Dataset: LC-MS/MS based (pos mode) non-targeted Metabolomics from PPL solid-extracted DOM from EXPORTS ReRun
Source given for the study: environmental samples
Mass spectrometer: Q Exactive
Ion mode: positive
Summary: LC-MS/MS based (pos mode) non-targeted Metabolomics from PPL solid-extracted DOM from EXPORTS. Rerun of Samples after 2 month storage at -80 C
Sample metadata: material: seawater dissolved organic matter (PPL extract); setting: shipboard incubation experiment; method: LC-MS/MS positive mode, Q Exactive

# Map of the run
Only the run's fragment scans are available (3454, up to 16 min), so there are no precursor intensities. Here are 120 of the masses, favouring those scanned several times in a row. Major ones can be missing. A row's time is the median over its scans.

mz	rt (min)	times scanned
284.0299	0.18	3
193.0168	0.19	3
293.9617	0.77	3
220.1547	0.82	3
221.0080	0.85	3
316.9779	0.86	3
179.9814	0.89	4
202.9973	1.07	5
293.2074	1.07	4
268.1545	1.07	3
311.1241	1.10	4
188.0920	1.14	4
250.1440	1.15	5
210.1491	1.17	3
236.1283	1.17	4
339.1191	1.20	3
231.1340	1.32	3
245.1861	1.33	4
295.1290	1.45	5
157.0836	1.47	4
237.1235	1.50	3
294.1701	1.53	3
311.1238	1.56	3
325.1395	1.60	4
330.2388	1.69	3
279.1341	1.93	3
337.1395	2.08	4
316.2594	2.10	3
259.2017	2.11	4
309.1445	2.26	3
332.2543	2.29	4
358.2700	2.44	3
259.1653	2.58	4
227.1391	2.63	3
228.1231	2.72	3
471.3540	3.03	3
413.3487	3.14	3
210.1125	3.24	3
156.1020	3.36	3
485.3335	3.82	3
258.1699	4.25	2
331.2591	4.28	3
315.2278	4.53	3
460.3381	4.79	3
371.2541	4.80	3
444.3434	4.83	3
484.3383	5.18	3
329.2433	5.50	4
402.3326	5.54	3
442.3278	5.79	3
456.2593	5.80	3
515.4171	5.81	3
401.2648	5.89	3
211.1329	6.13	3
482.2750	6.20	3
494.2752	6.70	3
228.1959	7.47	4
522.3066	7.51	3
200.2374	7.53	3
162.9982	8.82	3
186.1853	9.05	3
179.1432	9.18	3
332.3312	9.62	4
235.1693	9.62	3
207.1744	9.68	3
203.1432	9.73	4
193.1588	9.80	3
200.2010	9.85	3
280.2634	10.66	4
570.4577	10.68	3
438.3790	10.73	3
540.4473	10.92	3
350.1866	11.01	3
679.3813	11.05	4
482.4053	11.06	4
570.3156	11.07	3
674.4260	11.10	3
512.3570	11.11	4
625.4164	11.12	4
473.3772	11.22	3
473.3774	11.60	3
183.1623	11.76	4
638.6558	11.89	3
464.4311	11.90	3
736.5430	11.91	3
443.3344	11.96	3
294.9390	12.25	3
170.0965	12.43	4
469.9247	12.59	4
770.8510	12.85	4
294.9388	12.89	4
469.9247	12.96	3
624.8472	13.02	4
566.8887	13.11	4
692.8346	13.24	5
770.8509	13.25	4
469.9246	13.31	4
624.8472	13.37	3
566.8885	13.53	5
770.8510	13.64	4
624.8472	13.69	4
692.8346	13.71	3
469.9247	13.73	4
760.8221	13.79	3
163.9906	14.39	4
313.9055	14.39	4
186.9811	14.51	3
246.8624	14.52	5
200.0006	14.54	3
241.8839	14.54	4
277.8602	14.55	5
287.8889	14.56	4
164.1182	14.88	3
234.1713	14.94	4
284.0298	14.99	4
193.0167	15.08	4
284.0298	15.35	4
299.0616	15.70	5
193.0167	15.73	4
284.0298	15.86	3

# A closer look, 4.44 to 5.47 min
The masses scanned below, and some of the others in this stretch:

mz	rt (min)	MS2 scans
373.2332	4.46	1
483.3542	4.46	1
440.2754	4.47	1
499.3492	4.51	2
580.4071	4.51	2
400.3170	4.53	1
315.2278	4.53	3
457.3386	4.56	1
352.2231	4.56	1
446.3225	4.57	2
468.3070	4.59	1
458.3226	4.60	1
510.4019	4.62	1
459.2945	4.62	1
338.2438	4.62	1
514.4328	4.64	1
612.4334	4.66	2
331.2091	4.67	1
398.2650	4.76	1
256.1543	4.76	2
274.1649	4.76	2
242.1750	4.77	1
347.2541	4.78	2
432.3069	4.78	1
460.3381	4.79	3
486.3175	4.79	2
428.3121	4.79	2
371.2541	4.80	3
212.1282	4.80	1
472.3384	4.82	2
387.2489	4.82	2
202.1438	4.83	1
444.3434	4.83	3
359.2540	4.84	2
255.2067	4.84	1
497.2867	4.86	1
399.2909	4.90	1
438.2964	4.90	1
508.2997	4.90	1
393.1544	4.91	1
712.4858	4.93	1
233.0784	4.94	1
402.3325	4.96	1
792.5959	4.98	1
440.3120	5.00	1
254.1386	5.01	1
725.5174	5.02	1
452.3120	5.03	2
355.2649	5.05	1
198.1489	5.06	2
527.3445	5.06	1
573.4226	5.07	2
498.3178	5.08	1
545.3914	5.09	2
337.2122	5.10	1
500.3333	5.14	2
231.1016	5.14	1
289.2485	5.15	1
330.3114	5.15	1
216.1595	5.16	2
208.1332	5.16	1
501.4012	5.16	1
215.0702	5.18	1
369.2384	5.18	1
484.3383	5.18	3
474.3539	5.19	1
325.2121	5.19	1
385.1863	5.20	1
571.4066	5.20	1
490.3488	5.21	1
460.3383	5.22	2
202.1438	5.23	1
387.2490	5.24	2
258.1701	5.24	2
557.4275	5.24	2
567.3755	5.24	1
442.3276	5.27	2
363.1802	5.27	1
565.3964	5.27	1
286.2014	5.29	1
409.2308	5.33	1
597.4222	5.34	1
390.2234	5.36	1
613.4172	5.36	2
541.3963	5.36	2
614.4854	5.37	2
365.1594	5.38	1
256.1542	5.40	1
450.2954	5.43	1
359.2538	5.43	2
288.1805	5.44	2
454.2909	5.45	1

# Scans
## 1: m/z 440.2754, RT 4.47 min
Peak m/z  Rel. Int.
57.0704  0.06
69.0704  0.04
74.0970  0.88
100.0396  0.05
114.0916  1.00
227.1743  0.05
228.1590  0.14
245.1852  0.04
Likely formula C11H17NO3 ([2M+NH4]+, ion C22H38N3O6+). This ion alone may not settle the call.
Peaks:
m/z 57.0704 C4H9+
m/z 69.0704 C5H9+
m/z 74.0970 C4H12N+
m/z 100.0396 C4H6NO2+
m/z 114.0916 C6H12NO+

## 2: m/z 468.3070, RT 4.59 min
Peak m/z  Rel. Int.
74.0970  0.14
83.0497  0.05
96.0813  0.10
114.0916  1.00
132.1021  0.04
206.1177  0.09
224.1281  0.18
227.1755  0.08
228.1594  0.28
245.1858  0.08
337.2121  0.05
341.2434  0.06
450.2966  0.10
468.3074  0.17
Likely formula C24H41N3O6 ([M+H]+, ion C24H42N3O6+).
Peaks:
m/z 74.0970 C4H12N+
m/z 83.0497 C5H7O+
m/z 96.0813 C6H10N+
m/z 114.0916 C6H12NO+
m/z 132.1021 C6H14NO2+
m/z 206.1177 C12H16NO2+
m/z 224.1281 C12H18NO3+
m/z 227.1755 C12H23N2O2+
m/z 228.1594 C12H22NO3+
m/z 450.2966 C24H40N3O5+
m/z 468.3074 precursor

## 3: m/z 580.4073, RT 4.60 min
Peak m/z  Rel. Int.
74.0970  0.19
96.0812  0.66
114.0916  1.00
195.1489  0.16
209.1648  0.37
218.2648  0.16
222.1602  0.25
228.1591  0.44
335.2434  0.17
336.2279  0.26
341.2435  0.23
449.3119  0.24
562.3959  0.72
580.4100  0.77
Low-mass fragments fit 114.0916 C6H12NO+, 96.0812 C6H10N+, 74.0970 C4H12N+.

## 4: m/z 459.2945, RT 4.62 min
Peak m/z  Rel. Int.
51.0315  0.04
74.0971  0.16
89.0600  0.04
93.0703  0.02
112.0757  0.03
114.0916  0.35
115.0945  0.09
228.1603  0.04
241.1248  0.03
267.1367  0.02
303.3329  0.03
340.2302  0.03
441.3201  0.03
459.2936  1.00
Ion formula probably C23H40N4NaO4+. This ion alone may not settle the call.
Peaks:
m/z 74.0971 C4H12N+
m/z 93.0703 C7H9+
m/z 112.0757 C6H10NO+
m/z 114.0916 C6H12NO+
m/z 228.1603 C12H22NO3+
m/z 267.1367 C16H20NaO2+
m/z 459.2936 precursor

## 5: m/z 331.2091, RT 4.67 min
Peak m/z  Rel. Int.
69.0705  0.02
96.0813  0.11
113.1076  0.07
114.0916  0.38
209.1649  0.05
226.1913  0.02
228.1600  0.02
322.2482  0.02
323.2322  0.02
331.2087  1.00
Ion formula probably C15H32NaO6+. This ion alone may not settle the call.

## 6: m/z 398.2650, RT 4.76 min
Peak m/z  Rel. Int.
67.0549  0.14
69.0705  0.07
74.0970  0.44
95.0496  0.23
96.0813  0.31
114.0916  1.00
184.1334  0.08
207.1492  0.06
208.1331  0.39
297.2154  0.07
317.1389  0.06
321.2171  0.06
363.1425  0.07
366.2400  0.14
Likely formula C20H35N3O5 ([M+H]+, ion C20H36N3O5+).
Peaks:
m/z 67.0549 C5H7+
m/z 69.0705 C5H9+
m/z 74.0970 C4H12N+
m/z 95.0496 C6H7O+
m/z 96.0813 C6H10N+
m/z 114.0916 C6H12NO+
m/z 184.1334 C10H18NO2+
m/z 207.1492 C12H19N2O+
m/z 208.1331 C12H18NO2+
m/z 366.2400 C19H32N3O4+

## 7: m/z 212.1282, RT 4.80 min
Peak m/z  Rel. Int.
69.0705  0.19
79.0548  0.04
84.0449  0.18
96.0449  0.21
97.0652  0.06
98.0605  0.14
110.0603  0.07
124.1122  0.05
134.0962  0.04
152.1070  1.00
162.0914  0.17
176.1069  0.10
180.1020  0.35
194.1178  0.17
Likely formula C11H17NO3 ([M+H]+, ion C11H18NO3+).
Chance of each structure for C11H17NO3 [M+H]+:
6-(pent-4-ynoylamino)hexanoic acid, C#CCCC(=O)NCCCCCC(=O)O 0.42
7-(but-2-ynoylamino)heptanoic acid, CC#CC(=O)NCCCCCCC(=O)O 0.04
none of these 0.54
Peaks:
m/z 69.0705 C5H9+
m/z 79.0548 C6H7+
m/z 84.0449 C4H6NO+
m/z 96.0449 C5H6NO+
m/z 97.0652 C6H9O+
m/z 98.0605 C5H8NO+
m/z 110.0603 C6H8NO+
m/z 124.1122 C8H14N+
m/z 134.0962 C9H12N+
m/z 152.1070 C9H14NO+
m/z 162.0914 C10H12NO+
m/z 176.1069 C11H14NO+
m/z 180.1020 C10H14NO2+
m/z 194.1178 C11H16NO2+

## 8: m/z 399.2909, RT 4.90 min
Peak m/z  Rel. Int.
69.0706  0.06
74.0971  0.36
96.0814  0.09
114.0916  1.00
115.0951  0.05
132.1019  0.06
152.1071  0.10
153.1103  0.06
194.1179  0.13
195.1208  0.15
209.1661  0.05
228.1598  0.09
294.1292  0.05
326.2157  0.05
Low-mass fragments fit 152.1071 C9H14NO+, 132.1019 C6H14NO2+, 114.0916 C6H12NO+, 96.0814 C6H10N+, 74.0971 C4H12N+.

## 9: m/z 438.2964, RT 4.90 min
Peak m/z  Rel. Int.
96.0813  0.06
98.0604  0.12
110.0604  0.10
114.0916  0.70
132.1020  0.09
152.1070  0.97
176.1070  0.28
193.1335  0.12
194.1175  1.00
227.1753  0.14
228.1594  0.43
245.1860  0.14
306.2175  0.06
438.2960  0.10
Likely formula C23H39N3O5 ([M+H]+, ion C23H40N3O5+).
Peaks:
m/z 96.0813 C6H10N+
m/z 98.0604 C5H8NO+
m/z 110.0604 C6H8NO+
m/z 114.0916 C6H12NO+
m/z 132.1020 C6H14NO2+
m/z 152.1070 C9H14NO+
m/z 176.1070 C11H14NO+
m/z 193.1335 C11H17N2O+
m/z 194.1175 C11H16NO2+
m/z 227.1753 C12H23N2O2+
m/z 228.1594 C12H22NO3+
m/z 245.1860 C12H25N2O3+
m/z 438.2960 precursor

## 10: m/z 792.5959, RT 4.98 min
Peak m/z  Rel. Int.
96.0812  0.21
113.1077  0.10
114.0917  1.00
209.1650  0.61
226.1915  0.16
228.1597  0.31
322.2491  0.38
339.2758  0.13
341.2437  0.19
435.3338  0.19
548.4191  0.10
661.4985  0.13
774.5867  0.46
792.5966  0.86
Precursor loses H2O to 774.5867. Low-mass fragments fit 114.0917 C6H12NO+, 113.1077 C6H13N2+, 96.0812 C6H10N+.

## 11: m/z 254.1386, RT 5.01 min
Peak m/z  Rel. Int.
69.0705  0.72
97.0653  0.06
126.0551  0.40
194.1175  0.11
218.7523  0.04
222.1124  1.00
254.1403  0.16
Ion formula probably C13H20NO4+.
Chance of each structure for C13H19NO4 [M+H]+:
methyl 6-(3,4-dimethyl-2,5-dioxopyrrol-1-yl)hexanoate, COC(=O)CCCCCN1C(=O)C(C)=C(C)C1=O 0.15
none of these 0.85
Peaks:
m/z 69.0705 C5H9+
m/z 97.0653 C6H9O+
m/z 126.0551 C6H8NO2+
m/z 194.1175 C11H16NO2+
m/z 222.1124 C12H16NO3+
m/z 254.1403 precursor

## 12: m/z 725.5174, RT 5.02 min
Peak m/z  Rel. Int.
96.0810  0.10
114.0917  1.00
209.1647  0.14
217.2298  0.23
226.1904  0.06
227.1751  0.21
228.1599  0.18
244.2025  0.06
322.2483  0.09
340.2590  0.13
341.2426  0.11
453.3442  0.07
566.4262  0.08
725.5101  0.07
Low-mass fragments fit 114.0917 C6H12NO+, 96.0810 C6H10N+.

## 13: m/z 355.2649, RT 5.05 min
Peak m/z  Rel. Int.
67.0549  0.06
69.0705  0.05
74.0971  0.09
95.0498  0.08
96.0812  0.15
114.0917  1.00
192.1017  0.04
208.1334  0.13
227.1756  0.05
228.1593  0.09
Low-mass fragments fit 114.0917 C6H12NO+, 96.0812 C6H10N+, 95.0498 C6H7O+, 74.0971 C4H12N+, 67.0549 C5H7+.

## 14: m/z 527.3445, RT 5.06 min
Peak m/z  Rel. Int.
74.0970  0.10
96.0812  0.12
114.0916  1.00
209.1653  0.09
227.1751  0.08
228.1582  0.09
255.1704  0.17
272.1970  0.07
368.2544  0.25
Low-mass fragments fit 114.0916 C6H12NO+, 96.0812 C6H10N+, 74.0970 C4H12N+.

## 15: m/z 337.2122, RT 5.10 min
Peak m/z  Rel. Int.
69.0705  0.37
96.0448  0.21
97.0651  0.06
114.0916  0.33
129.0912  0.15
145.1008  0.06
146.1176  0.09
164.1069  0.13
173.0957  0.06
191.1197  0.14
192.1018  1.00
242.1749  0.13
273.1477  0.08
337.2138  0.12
Likely formula C18H28N2O4 ([M+H]+, ion C18H29N2O4+).
Peaks:
m/z 69.0705 C5H9+
m/z 96.0448 C5H6NO+
m/z 97.0651 C6H9O+
m/z 114.0916 C6H12NO+
m/z 129.0912 C7H13O2+
m/z 145.1008 C11H13+
m/z 146.1176 C7H16NO2+
m/z 164.1069 C10H14NO+
m/z 173.0957 C12H13O+
m/z 192.1018 C11H14NO2+
m/z 242.1749 C13H24NO3+
m/z 337.2138 precursor

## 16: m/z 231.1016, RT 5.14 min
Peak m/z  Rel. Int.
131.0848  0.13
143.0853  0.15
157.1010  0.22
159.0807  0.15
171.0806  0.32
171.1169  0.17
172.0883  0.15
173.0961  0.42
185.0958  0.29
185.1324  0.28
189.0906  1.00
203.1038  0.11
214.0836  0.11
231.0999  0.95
Precursor loses C2H2O to 189.0906, CH2O2 to 185.0958, C2H4O2 to 171.0806, C2H2O3 to 157.1010. Low-mass fragments fit 171.0806 C12H11O+, 159.0807 C11H11O+.

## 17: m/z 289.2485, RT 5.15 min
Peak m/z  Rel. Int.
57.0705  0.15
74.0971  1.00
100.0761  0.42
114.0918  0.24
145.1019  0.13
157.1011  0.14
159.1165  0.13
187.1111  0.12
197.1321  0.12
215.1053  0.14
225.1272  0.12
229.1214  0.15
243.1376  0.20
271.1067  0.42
Ion formula probably C15H33N2O3+.
Peaks:
m/z 57.0705 C4H9+
m/z 74.0971 C4H12N+
m/z 100.0761 C5H10NO+
m/z 114.0918 C6H12NO+
m/z 145.1019 C11H13+
m/z 157.1011 C12H13+

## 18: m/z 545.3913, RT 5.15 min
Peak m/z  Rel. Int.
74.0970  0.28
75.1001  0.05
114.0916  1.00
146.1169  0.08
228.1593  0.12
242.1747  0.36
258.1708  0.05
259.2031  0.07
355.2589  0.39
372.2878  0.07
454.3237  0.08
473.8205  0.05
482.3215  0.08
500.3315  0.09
Ion formula probably C27H53N4O7+. This ion alone may not settle the call.
Peaks:
m/z 74.0970 C4H12N+
m/z 114.0916 C6H12NO+
m/z 258.1708 C13H24NO4+
m/z 259.2031 C13H27N2O3+
m/z 372.2878 C19H38N3O4+

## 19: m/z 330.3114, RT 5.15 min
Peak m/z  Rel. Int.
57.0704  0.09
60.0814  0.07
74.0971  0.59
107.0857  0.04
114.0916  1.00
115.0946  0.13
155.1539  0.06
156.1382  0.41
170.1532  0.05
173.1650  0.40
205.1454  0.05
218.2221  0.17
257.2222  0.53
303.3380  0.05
Ion formula probably C18H40N3O2+.
Peaks:
m/z 57.0704 C4H9+
m/z 60.0814 C3H10N+
m/z 74.0971 C4H12N+
m/z 107.0857 C8H11+
m/z 114.0916 C6H12NO+
m/z 155.1539 C9H19N2+
m/z 156.1382 C9H18NO+
m/z 173.1650 C9H21N2O+

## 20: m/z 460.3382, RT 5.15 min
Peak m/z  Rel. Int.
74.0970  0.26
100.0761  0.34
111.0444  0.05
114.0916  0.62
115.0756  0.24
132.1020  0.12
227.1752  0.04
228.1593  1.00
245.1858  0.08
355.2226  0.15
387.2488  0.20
Ion formula probably C23H46N3O6+.
Peaks:
m/z 74.0970 C4H12N+
m/z 100.0761 C5H10NO+
m/z 111.0444 C6H7O2+
m/z 114.0916 C6H12NO+
m/z 115.0756 C6H11O2+
m/z 132.1020 C6H14NO2+
m/z 228.1593 C12H22NO3+
m/z 245.1858 C12H25N2O3+

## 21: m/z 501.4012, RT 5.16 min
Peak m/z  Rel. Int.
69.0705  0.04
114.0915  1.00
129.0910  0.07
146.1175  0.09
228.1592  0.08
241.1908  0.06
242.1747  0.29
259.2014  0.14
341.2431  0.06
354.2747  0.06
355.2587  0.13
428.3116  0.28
Low-mass fragments fit 129.0910 C7H13O2+, 114.0915 C6H12NO+.

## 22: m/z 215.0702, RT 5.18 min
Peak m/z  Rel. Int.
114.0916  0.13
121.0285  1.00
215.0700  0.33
Likely formula C13H10O3 ([M+H]+, ion C13H11O3+).
Chance of each structure for C13H10O3 [M+H]+:
Phenyl salicylate, O=C(Oc1ccccc1)c1ccccc1O 0.15
4,4'-Dihydroxybenzophenone, O=C(c1ccc(O)cc1)c1ccc(O)cc1 0.05
none of these 0.80
Peaks:
m/z 121.0285 C7H5O2+
m/z 215.0700 precursor

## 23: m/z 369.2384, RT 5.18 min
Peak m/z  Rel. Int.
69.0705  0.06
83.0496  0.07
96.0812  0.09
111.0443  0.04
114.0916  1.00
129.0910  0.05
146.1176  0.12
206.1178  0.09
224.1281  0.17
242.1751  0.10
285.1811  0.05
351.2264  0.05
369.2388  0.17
Composition C19H33N2O5+; not identified further. Class: Fatty Acyls.
Peaks:
m/z 69.0705 C5H9+
m/z 83.0496 C5H7O+
m/z 96.0812 C6H10N+
m/z 111.0443 C6H7O2+
m/z 114.0916 C6H12NO+
m/z 129.0910 C7H13O2+
m/z 146.1176 C7H16NO2+
m/z 206.1178 C12H16NO2+
m/z 224.1281 C12H18NO3+
m/z 242.1751 C13H24NO3+
m/z 285.1811 C14H25N2O4+
m/z 369.2388 precursor

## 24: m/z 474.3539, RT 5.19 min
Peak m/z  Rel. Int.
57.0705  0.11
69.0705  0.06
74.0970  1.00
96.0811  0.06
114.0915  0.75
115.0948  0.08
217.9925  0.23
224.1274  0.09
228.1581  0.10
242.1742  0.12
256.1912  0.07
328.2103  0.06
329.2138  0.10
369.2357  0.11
Ion formula probably C24H48N3O6+. This scan alone may not settle the call.
Peaks:
m/z 57.0705 C4H9+
m/z 69.0705 C5H9+
m/z 74.0970 C4H12N+
m/z 96.0811 C6H10N+
m/z 114.0915 C6H12NO+
m/z 256.1912 C14H26NO3+

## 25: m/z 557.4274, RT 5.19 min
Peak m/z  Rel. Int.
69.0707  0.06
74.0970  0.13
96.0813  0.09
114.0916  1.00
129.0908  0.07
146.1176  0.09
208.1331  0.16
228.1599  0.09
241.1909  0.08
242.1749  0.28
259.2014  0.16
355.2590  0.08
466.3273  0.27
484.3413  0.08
Low-mass fragments fit 114.0916 C6H12NO+, 96.0813 C6H10N+, 74.0970 C4H12N+.

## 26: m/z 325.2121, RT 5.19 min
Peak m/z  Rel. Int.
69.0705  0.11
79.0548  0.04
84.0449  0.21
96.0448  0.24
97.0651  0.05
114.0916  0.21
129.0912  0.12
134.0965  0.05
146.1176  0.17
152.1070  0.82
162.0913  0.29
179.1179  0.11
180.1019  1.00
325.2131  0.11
Likely formula C17H28N2O4 ([M+H]+, ion C17H29N2O4+).
Chance of each structure for C17H28N2O4 [M+H]+:
COC(=O)CCCCCNC(=O)CCCCCN1CC=CC1=O (in silico) 0.11
none of these 0.89
Peaks:
m/z 69.0705 C5H9+
m/z 79.0548 C6H7+
m/z 84.0449 C4H6NO+
m/z 96.0448 C5H6NO+
m/z 97.0651 C6H9O+
m/z 114.0916 C6H12NO+
m/z 129.0912 C7H13O2+
m/z 134.0965 C9H12N+
m/z 146.1176 C7H16NO2+
m/z 152.1070 C9H14NO+
m/z 162.0913 C10H12NO+
m/z 179.1179 C10H15N2O+
m/z 180.1019 C10H14NO2+
m/z 325.2131 precursor

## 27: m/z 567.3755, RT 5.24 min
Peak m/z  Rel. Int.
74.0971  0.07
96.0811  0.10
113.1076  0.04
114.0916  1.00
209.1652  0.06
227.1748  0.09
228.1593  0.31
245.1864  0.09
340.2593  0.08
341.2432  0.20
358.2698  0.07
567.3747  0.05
Ion formula probably C29H51N4O7+.
Chance of each structure for C29H50N4O7 [M+H]+:
CC1CC(=O)N(CCCCCC(=O)NCCCCCC(=O)NCCCCCC(=O)NCCCCCC(=O)O)C1=O (in silico) 0.14
none of these 0.86
Peaks:
m/z 74.0971 C4H12N+
m/z 96.0811 C6H10N+
m/z 113.1076 C6H13N2+
m/z 114.0916 C6H12NO+
m/z 209.1652 C12H21N2O+
m/z 228.1593 C12H22NO3+
m/z 245.1864 C12H25N2O3+
m/z 567.3747 precursor

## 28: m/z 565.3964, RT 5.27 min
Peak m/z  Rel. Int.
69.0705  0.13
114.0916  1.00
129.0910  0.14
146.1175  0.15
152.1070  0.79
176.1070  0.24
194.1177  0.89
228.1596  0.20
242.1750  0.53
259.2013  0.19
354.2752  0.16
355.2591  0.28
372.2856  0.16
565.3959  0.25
Ion formula probably C30H53N4O6+.
Peaks:
m/z 69.0705 C5H9+
m/z 114.0916 C6H12NO+
m/z 129.0910 C7H13O2+
m/z 146.1175 C7H16NO2+
m/z 152.1070 C9H14NO+
m/z 176.1070 C11H14NO+
m/z 194.1177 C11H16NO2+
m/z 228.1596 C12H22NO3+
m/z 242.1750 C13H24NO3+
m/z 565.3959 precursor

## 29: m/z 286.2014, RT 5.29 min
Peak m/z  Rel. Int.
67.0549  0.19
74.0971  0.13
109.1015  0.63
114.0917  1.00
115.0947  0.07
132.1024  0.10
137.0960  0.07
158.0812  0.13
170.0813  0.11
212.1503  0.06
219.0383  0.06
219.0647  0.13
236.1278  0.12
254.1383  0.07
Composition C15H28NO4+; not identified further.
Peaks:
m/z 67.0549 C5H7+
m/z 74.0971 C4H12N+
m/z 109.1015 C8H13+
m/z 114.0917 C6H12NO+
m/z 132.1024 C6H14NO2+
m/z 137.0960 C9H13O+
m/z 158.0812 C7H12NO3+
m/z 170.0813 C8H12NO3+

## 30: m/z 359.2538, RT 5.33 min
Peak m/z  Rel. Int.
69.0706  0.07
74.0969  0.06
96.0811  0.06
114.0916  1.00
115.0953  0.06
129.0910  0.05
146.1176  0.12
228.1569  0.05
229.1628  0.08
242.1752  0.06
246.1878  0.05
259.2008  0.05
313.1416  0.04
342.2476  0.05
Likely formula C18H34N2O5 ([M+H]+, ion C18H35N2O5+).
Peaks:
m/z 69.0706 C5H9+
m/z 74.0969 C4H12N+
m/z 96.0811 C6H10N+
m/z 114.0916 C6H12NO+
m/z 129.0910 C7H13O2+
m/z 146.1176 C7H16NO2+
m/z 242.1752 C13H24NO3+

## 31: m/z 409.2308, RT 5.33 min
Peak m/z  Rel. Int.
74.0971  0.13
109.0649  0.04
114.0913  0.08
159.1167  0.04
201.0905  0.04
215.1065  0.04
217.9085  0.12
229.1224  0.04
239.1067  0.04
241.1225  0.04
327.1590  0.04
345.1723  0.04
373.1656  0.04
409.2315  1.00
Likely formula C19H34N2O6 ([M+Na]+, ion C19H34N2NaO6+). This ion alone may not settle the call.
Peaks:
m/z 74.0971 C4H12N+
m/z 109.0649 C7H9O+
m/z 114.0913 C6H12NO+
m/z 159.1167 C12H15+
m/z 215.1065 C14H15O2+
m/z 239.1067 C16H15O2+
m/z 241.1225 C16H17O2+
m/z 409.2315 precursor

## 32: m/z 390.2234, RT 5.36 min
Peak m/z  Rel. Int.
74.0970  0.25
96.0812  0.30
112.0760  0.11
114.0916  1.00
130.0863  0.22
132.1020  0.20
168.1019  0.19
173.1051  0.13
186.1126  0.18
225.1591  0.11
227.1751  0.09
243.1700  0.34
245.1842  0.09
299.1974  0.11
Low-mass fragments fit 132.1020 C6H14NO2+, 130.0863 C6H12NO2+, 114.0916 C6H12NO+, 112.0760 C6H10NO+, 96.0812 C6H10N+, 74.0970 C4H12N+.

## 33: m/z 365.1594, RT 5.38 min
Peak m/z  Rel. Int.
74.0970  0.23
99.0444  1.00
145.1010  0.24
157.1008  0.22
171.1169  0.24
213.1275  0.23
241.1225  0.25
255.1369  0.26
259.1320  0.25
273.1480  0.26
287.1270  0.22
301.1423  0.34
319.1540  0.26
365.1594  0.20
Composition C19H25O7+; not identified further.
Peaks:
m/z 99.0444 C5H7O2+
m/z 145.1010 C11H13+
m/z 157.1008 C12H13+
m/z 171.1169 C13H15+
m/z 213.1275 C15H17O+
m/z 241.1225 C16H17O2+
m/z 365.1594 precursor

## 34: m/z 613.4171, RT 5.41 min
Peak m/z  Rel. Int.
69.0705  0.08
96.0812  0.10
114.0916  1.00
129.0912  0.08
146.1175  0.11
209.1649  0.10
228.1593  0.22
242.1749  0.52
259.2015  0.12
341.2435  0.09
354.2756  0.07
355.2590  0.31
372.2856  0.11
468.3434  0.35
Likely formula C31H56N4O8 ([M+H]+, ion C31H57N4O8+). Class: Fatty Acyls.
Peaks:
m/z 69.0705 C5H9+
m/z 96.0812 C6H10N+
m/z 114.0916 C6H12NO+
m/z 129.0912 C7H13O2+
m/z 146.1175 C7H16NO2+
m/z 209.1649 C12H21N2O+
m/z 228.1593 C12H22NO3+
m/z 354.2756 C19H36N3O3+
m/z 468.3434 C25H46N3O5+

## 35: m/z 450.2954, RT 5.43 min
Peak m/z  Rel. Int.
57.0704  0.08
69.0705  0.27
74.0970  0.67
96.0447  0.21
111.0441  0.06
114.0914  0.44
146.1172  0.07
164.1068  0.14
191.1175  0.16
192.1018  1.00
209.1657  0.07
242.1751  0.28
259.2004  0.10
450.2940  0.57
Likely formula C22H41N3O5 ([M+Na]+, ion C22H41N3NaO5+). This ion alone may not settle the call.
Peaks:
m/z 57.0704 C4H9+
m/z 69.0705 C5H9+
m/z 74.0970 C4H12N+
m/z 96.0447 C5H6NO+
m/z 111.0441 C6H7O2+
m/z 114.0914 C6H12NO+
m/z 146.1172 C7H16NO2+
m/z 164.1068 C10H14NO+
m/z 192.1018 C11H14NO2+
m/z 209.1657 C12H21N2O+
m/z 242.1751 C13H24NO3+
m/z 450.2940 precursor

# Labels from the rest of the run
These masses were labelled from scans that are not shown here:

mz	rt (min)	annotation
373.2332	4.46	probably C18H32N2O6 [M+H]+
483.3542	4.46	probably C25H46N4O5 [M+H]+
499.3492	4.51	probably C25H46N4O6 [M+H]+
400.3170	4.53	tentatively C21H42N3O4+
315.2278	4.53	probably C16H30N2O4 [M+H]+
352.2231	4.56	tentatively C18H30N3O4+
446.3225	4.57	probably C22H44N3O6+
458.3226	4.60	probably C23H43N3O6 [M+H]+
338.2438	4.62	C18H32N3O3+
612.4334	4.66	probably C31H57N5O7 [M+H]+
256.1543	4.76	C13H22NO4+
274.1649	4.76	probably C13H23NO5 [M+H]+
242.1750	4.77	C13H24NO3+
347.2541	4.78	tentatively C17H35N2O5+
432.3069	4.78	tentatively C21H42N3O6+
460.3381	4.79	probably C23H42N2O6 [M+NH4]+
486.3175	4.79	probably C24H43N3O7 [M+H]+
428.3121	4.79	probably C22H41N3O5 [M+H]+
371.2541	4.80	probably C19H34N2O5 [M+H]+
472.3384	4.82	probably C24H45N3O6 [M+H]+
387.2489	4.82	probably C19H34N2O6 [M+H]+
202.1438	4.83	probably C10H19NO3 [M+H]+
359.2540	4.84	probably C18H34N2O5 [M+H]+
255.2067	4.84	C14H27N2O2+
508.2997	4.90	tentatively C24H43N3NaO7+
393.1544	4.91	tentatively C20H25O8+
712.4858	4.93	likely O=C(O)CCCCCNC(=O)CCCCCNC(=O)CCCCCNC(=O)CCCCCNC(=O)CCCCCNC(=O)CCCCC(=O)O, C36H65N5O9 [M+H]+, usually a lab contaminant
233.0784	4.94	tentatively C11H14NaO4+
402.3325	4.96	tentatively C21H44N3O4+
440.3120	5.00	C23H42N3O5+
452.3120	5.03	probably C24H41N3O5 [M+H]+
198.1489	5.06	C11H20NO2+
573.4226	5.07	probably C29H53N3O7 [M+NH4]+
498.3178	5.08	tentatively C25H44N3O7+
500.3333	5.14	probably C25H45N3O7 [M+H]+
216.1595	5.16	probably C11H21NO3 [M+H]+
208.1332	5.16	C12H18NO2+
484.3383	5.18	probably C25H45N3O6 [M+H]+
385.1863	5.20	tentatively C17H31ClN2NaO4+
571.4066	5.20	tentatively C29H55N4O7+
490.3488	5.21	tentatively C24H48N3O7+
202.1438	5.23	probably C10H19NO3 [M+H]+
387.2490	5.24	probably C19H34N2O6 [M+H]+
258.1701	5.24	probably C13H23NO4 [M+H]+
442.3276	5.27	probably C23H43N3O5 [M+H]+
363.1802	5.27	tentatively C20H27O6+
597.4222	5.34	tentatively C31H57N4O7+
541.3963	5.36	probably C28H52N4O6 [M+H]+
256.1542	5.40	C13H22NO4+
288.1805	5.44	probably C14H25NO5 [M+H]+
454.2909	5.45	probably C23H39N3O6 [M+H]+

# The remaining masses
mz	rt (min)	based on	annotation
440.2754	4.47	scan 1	probably C11H17NO3 [2M+NH4]+
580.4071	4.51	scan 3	not assigned
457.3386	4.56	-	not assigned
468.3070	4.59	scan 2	probably C24H41N3O6 [M+H]+
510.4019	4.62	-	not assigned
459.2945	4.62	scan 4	tentatively C23H40N4NaO4+
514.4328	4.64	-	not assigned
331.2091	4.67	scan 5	tentatively C15H32NaO6+
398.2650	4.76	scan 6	probably C20H35N3O5 [M+H]+
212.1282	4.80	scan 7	probably C11H17NO3 [M+H]+
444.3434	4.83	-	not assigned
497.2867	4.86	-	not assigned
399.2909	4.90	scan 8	not assigned
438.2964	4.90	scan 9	probably C23H39N3O5 [M+H]+
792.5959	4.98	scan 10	not assigned
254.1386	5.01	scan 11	tentatively C13H20NO4+
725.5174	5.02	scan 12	not assigned
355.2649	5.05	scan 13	not assigned
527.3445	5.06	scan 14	not assigned
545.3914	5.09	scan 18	tentatively C27H53N4O7+
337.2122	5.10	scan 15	probably C18H28N2O4 [M+H]+
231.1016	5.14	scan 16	not assigned
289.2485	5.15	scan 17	tentatively C15H33N2O3+
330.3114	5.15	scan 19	tentatively C18H40N3O2+
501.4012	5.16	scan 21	not assigned
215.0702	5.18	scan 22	probably C13H10O3 [M+H]+
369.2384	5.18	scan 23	C19H33N2O5+
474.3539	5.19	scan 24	tentatively C24H48N3O6+
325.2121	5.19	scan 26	probably C17H28N2O4 [M+H]+
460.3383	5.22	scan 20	tentatively C23H46N3O6+
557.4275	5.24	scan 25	not assigned
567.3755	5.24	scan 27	tentatively C29H51N4O7+
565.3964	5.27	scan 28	tentatively C30H53N4O6+
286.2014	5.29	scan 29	C15H28NO4+
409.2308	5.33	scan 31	probably C19H34N2O6 [M+Na]+
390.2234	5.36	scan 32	not assigned
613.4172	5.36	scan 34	probably C31H56N4O8 [M+H]+
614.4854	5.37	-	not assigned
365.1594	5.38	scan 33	C19H25O7+
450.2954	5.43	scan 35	probably C22H41N3O5 [M+Na]+
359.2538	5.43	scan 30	probably C18H34N2O5 [M+H]+